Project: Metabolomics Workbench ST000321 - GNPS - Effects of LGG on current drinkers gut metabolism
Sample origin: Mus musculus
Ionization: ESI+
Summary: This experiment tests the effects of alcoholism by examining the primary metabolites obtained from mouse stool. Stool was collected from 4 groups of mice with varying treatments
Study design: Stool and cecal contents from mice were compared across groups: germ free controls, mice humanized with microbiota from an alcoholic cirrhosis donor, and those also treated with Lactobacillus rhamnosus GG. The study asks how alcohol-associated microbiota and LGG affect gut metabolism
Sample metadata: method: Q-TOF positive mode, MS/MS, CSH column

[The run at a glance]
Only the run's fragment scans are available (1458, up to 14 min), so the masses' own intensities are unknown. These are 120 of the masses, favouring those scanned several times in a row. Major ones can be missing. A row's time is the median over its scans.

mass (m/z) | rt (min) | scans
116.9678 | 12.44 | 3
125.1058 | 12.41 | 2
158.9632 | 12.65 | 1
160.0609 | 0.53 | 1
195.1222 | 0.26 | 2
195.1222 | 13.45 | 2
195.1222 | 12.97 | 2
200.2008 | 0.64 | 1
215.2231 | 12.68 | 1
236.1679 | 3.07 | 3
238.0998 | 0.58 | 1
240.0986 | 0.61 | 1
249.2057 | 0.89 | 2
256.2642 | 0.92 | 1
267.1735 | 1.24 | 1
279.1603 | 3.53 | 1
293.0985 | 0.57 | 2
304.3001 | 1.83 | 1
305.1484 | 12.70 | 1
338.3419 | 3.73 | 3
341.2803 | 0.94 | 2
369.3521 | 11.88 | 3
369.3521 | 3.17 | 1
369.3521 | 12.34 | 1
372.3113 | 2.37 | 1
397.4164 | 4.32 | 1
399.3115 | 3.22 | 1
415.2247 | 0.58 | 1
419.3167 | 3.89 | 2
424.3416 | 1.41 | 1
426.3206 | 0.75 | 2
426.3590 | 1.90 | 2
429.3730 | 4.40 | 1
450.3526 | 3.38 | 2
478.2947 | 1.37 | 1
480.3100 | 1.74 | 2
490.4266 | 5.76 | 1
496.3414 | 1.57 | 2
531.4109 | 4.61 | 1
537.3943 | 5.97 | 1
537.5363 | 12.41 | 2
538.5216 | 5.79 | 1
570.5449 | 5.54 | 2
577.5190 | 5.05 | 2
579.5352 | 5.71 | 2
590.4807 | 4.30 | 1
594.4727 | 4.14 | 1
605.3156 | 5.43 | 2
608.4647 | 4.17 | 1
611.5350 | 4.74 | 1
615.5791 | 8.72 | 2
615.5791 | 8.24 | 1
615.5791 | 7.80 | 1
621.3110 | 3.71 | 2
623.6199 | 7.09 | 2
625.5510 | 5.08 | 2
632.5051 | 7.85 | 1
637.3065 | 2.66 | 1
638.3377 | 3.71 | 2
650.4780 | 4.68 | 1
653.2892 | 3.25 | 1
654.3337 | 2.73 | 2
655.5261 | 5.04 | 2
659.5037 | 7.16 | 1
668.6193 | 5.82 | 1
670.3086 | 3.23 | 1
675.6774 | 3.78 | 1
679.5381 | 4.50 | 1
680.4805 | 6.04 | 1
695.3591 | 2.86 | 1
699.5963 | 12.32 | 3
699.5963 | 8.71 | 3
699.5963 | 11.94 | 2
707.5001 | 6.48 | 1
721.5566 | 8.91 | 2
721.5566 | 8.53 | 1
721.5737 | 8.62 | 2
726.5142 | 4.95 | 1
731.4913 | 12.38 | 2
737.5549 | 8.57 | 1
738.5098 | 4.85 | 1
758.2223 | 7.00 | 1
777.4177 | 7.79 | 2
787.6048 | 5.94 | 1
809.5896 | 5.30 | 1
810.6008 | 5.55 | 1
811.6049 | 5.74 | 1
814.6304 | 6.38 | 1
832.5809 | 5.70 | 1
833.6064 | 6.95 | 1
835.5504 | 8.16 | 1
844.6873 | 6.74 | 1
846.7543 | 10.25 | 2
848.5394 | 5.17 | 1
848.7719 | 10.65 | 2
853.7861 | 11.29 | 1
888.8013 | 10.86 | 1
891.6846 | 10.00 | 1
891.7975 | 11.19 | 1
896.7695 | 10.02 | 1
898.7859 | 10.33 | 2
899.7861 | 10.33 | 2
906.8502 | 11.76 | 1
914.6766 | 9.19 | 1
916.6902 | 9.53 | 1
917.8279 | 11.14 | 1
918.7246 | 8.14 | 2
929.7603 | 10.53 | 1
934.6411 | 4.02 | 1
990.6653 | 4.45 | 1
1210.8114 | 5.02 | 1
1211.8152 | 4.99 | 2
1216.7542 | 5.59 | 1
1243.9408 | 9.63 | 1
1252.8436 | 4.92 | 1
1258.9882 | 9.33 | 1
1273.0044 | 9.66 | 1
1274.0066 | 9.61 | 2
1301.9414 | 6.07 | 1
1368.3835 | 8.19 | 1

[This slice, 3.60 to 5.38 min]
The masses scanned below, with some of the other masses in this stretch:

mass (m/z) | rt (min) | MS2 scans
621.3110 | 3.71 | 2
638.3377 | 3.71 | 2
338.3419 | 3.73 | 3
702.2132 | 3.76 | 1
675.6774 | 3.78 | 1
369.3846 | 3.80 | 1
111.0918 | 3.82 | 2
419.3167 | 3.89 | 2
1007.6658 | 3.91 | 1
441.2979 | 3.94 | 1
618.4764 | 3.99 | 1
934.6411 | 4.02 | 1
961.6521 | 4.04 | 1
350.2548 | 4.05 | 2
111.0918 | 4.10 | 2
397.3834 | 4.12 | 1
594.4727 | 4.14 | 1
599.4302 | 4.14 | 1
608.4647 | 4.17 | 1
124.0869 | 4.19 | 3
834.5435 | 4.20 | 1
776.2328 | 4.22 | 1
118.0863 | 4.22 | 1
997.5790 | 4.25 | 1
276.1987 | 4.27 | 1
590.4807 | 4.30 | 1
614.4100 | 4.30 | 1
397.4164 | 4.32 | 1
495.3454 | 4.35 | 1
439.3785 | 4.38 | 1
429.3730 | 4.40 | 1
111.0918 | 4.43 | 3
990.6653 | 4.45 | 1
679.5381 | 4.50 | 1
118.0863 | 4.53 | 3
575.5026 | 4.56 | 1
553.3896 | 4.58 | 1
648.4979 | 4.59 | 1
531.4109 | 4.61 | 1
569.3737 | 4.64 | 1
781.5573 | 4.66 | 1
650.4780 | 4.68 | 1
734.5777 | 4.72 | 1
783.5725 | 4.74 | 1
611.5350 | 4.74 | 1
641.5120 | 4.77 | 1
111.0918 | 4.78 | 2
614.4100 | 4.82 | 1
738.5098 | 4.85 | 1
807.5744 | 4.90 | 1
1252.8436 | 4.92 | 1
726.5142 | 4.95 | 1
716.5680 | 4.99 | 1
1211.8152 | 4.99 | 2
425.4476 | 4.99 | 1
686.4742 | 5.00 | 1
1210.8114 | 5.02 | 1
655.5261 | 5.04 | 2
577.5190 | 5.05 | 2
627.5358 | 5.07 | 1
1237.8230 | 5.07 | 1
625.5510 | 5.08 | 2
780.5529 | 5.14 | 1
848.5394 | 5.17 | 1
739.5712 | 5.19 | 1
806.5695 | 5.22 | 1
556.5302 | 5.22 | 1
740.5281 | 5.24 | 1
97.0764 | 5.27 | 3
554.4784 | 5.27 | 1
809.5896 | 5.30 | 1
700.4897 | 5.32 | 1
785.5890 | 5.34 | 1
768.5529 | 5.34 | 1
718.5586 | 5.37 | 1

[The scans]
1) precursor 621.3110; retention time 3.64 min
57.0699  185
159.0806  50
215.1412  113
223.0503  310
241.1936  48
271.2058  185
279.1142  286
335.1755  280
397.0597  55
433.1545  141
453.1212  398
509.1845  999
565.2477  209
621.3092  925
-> Ion C33H51O7P2+, likely [M+H]+ of C33H50O7P2; structure open. Estimated probability 0.96. Class: Benzene and substituted derivatives.
Annotated peaks: 621.3092: precursor; 565.2477: C29H43O7P2+ (C4H8 lost); 509.1845: C25H35O7P2+; 453.1212: C21H27O7P2+; 433.1545: C19H31O7P2+; 397.0597: C17H19O7P2+; 279.1142: C15H20O3P+; 271.2058: C19H27O+; 241.1936: C18H25+; 159.0806: C11H11O+; 57.0699: C4H9+

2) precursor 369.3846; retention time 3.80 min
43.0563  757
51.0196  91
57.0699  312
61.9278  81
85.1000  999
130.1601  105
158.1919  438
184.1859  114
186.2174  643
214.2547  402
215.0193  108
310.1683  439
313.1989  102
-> The ion is C23H49N2O+.

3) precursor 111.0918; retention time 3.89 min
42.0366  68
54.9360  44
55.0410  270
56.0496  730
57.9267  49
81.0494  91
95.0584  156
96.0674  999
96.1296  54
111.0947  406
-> The ion is C6H11N2+. Estimated probability 1.00. Class: Azoles.
Annotated peaks: 56.0496: C3H6N+ (C3H5N lost)

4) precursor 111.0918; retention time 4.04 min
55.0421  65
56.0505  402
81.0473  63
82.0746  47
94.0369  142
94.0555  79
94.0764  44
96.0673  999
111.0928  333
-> The ion is C6H11N2+. Estimated probability 1.00. Class: Azoles.

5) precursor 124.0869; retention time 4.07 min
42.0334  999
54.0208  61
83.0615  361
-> The ion is C6H10N3+. Estimated probability 0.96.
Annotated peaks: 42.0334: C2H4N+ (C4H6N2 lost)

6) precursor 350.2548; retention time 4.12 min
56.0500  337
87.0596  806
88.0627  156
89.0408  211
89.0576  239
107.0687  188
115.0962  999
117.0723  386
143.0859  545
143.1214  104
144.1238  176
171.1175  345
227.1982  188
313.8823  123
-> Low-mass fragments fit 144.1238 C5H14N5+, 143.0859 C11H11+, 56.0500 C3H6N+. Formula: undetermined. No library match.

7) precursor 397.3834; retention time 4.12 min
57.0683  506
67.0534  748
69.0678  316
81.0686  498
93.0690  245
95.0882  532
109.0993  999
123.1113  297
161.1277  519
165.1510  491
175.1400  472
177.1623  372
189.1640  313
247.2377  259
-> The ion is C29H49+. Some main peaks are unassigned, so the spectrum may be mixed.

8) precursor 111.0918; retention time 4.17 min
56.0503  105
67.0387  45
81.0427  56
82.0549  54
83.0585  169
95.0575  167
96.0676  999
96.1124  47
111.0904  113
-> The ion is C6H11N2+. Estimated probability 1.00. Class: Azoles.
Annotated peaks: 111.0904: precursor; 56.0503: C3H6N+ (C3H5N lost)

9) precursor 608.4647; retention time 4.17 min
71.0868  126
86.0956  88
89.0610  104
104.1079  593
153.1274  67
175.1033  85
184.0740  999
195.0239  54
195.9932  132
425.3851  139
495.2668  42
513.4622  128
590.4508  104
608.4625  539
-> Level 3: LPC 24:0 | C32H66NO7P | [M+H]+.
Annotated peaks: 608.4625: precursor; 590.4508: C32H65NO6P+ (H2O lost); 153.1274: C10H17O+; 86.0956: C5H12N+

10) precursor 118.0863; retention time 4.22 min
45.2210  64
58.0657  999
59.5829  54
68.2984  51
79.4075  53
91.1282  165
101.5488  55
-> The ion is C5H12NO2+. This scan alone may not settle the call. Estimated probability 0.98.
Annotated peaks: 58.0657: C3H8N+ (C2H4O2 lost)

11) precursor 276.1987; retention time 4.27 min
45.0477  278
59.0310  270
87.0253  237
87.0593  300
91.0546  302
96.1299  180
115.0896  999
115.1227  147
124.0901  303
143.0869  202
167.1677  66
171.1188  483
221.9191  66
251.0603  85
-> Formula: undetermined. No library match.

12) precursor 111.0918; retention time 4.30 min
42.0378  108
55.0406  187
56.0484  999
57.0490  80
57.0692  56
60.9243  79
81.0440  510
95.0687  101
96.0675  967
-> The ion is C6H11N2+. Estimated probability 1.00. Class: Azoles.
Annotated peaks: 81.0440: C4H5N2+ (C2H6 lost); 57.0692: C4H9+ (C2H2N2 lost); 56.0484: C3H6N+ (C3H5N lost)

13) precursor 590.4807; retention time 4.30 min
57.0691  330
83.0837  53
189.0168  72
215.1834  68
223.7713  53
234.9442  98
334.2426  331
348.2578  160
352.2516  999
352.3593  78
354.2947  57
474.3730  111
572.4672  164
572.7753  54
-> Ion C33H68NO5S+, likely [M+H]+ of C33H67NO5S; structure open. Estimated probability 0.83. Class: Fatty Acyls. This scan alone may not settle the call.
Annotated peaks: 572.4672: C33H66NO4S+ (H2O lost); 352.2516: C17H38NO4S+; 57.0691: C4H9+

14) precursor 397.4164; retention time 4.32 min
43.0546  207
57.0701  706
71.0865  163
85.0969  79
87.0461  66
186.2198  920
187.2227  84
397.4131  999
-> Low-mass fragments fit 57.0701 C4H9+, 43.0546 C3H7+. Formula: undetermined. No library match.

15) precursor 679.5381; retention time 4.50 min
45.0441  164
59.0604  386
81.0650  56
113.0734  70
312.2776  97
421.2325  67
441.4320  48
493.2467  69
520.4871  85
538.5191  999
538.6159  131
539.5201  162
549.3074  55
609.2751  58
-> A weak lead: PE-Cer 34:0;O3, C36H75N2O7P, [M+H]+. Estimated probability 0.58.
Annotated peaks: 538.5191: C34H68NO3+; 59.0604: C2H7N2+

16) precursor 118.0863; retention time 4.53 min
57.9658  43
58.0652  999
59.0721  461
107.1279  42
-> The ion is C5H12NO2+. Estimated probability 1.00. Class: Carboxylic acids and derivatives.
Annotated peaks: 58.0652: C3H8N+ (C2H4O2 lost)

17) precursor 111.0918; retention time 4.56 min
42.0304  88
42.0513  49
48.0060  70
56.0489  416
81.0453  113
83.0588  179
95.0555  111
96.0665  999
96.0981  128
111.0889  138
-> The ion is C6H11N2+. Some main peaks are unassigned, so the spectrum may be mixed.

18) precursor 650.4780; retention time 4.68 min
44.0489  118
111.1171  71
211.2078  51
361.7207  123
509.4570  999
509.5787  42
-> Level 3: PE 29:0 | C34H68NO8P | [M+H]+. Sum composition; the individual chains are not resolved.
Annotated peaks: 509.4570: C32H61O4+; 111.1171: C8H15+; 44.0489: C2H6N+

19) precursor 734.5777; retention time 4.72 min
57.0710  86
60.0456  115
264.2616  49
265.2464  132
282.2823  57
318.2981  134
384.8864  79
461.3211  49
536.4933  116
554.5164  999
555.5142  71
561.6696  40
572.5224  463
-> The ion is C40H80NO10+.

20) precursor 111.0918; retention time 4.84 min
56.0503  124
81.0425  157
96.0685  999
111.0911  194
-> The ion is C6H11N2+. Estimated probability 1.00. Class: Azoles.
Annotated peaks: 111.0911: precursor; 56.0503: C3H6N+ (C3H5N lost)

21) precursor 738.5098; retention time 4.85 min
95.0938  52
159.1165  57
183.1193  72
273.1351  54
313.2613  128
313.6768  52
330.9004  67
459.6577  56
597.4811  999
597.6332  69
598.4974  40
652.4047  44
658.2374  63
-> Best ion formula, uncertain: C41H73NO8P+. Estimated probability 0.59. Class: Glycerophospholipids.
Annotated peaks: 598.4974: C35H69NO4P+; 159.1165: C12H15+

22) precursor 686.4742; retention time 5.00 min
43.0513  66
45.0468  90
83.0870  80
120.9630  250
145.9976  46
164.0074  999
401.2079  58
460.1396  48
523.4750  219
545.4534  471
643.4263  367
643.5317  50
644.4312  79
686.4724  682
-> Fragments are those of a phosphatidylethanolamine. Mass fits PE 32:3, C37H68NO8P, as [M+H]+.
Annotated peaks: 686.4724: precursor; 545.4534: C35H61O4+; 523.4750: C36H61NO+•; 401.2079: C20H34O6P+

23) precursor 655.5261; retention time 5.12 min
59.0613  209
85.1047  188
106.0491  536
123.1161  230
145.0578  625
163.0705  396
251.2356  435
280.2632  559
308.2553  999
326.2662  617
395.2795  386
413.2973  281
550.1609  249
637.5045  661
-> The ion is C37H71N2O7+.

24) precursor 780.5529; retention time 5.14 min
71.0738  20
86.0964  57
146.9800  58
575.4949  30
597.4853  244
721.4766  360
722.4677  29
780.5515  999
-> The ion is C42H80NNaO8P+. Estimated probability 0.99. Class: Glycerophospholipids.
Annotated peaks: 780.5515: precursor; 721.4766: C39H71NaO8P+ (C3H9N lost); 86.0964: C5H12N+

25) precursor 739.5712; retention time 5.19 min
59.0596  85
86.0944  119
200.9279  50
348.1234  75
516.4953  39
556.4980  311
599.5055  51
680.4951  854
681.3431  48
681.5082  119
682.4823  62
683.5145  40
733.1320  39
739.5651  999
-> Losses from the precursor: C3H9N to 680.4951. Low-mass fragments fit 59.0596 C2H7N2+. Formula: undetermined. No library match.

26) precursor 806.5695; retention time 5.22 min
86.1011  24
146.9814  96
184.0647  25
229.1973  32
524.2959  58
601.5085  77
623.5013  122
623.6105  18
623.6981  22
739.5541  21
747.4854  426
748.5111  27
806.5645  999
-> Best ion formula, uncertain: C46H81NO8P+.

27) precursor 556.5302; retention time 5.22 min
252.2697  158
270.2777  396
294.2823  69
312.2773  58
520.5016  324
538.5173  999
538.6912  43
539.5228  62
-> Ion C34H70NO4+, likely [M+H]+ of C34H69NO4; structure open. This scan alone may not settle the call. Estimated probability 0.86.
Annotated peaks: 538.5173: C34H68NO3+ (H2O lost); 270.2777: C17H36NO+

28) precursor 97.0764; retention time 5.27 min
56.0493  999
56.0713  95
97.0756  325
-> The ion is C5H9N2+. Estimated probability 0.98.
Annotated peaks: 97.0756: precursor; 56.0493: C3H6N+ (C2H3N lost)

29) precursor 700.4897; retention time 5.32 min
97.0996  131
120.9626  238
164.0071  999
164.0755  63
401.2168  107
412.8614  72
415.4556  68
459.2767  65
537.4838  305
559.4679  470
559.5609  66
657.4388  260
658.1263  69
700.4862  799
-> Ion C36H72NNaO8P+, likely [M+Na]+ of C36H72NO8P; structure open. Estimated probability 0.89. Class: Glycerophospholipids.
Annotated peaks: 700.4862: precursor; 559.4679: C34H64NaO4+; 537.4838: C32H66NaO4+; 164.0071: C2H8NNaO4P+

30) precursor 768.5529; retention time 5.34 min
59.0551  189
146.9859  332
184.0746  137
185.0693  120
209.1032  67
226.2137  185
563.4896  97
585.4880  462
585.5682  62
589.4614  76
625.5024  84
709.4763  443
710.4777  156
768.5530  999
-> Ion C41H80NNaO8P+, likely [M+Na]+ of C41H80NO8P; structure open. Estimated probability 0.74. Class: Glycerophospholipids.
Annotated peaks: 768.5530: precursor; 709.4763: C38H71NaO8P+ (C3H9N lost); 585.4880: C38H65O4+

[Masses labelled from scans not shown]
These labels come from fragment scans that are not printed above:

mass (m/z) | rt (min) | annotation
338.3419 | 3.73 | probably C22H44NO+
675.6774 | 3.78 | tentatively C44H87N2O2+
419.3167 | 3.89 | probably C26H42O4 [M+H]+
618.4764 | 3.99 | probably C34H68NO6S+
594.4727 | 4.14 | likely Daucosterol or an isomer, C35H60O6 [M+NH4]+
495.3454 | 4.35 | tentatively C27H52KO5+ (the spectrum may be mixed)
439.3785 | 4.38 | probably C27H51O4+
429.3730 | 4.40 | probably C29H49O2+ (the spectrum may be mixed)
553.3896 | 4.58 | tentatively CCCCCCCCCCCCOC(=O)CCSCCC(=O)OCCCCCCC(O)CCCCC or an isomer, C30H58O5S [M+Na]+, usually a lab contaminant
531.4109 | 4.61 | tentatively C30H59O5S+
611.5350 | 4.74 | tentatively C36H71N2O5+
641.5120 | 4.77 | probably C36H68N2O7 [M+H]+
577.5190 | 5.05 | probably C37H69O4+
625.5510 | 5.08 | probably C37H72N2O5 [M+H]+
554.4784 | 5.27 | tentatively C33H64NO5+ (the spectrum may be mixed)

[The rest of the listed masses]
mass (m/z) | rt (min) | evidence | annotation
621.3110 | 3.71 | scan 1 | probably C33H50O7P2 [M+H]+
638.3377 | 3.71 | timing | probably [M+NH4]+ of the molecule that gives 621.3110 (C33H50O7P2)
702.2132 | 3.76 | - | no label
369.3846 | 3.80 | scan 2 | probably C23H49N2O+
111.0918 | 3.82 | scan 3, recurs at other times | C6H11N2+ (perhaps background, or a peak's tail)
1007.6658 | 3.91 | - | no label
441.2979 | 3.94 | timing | probably [M+Na]+ of the molecule that gives 419.3167 (C26H42O4)
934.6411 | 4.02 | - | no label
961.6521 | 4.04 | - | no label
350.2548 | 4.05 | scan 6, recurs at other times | no label (perhaps background, or a peak's tail)
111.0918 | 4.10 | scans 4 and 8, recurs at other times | C6H11N2+ (perhaps background, or a peak's tail)
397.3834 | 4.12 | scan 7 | probably C29H49+ (the spectrum may be mixed)
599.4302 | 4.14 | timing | probably [M+Na]+ of the molecule that gives 594.4727 (likely Daucosterol or an isomer)
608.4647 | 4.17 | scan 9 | LPC 24:0, C32H66NO7P [M+H]+
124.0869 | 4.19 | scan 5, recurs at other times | C6H10N3+ (perhaps background, or a peak's tail)
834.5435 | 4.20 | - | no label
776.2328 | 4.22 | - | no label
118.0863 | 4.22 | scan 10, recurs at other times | probably C5H12NO2+ (perhaps background, or a peak's tail)
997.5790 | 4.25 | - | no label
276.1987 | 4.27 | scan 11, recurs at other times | no label (perhaps background, or a peak's tail)
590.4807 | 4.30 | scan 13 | probably C33H67NO5S [M+H]+
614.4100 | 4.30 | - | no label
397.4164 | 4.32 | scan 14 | no label
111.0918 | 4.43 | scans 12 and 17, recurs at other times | C6H11N2+ (perhaps background, or a peak's tail)
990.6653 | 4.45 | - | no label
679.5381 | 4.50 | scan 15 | tentatively PE-Cer 34:0;O3, C36H75N2O7P [M+H]+
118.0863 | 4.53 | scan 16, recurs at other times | C5H12NO2+ (perhaps background, or a peak's tail)
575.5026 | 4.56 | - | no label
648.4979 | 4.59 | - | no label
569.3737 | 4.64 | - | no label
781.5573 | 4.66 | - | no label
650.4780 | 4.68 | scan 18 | PE 29:0, C34H68NO8P [M+H]+
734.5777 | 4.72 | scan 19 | probably C40H80NO10+
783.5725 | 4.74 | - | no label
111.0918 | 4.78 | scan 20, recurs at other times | C6H11N2+ (perhaps background, or a peak's tail)
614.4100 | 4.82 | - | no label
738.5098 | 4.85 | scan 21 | tentatively C41H73NO8P+
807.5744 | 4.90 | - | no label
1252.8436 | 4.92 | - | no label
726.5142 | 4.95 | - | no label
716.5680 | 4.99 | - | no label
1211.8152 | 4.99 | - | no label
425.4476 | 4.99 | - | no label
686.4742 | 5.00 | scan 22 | PE 32:3, C37H68NO8P [M+H]+
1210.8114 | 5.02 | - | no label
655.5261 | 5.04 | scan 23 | probably C37H71N2O7+
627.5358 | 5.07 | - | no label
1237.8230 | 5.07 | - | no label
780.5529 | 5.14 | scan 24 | C42H80NNaO8P+
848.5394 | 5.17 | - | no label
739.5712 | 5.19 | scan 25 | no label
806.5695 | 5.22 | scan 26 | tentatively C46H81NO8P+
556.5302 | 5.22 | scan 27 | probably C34H69NO4 [M+H]+
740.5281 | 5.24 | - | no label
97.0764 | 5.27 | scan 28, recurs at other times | C5H9N2+ (perhaps background, or a peak's tail)
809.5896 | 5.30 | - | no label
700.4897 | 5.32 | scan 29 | probably C36H72NO8P [M+Na]+
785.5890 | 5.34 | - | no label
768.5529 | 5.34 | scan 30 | probably C41H80NO8P [M+Na]+
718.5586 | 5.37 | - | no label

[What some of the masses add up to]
- At 3.71 min, 2 masses probably come from one molecule, C33H50O7P2: 621.3110 [M+H]+ and 638.3377 [M+NH4]+.
- At 3.89 min, 2 masses probably come from one molecule, C26H42O4: 419.3167 [M+H]+ and 441.2979 [M+Na]+.
- At 4.14 min, 2 masses probably come from one molecule, likely Daucosterol or an isomer (C35H60O6): 594.4727 [M+NH4]+ and 599.4302 [M+Na]+.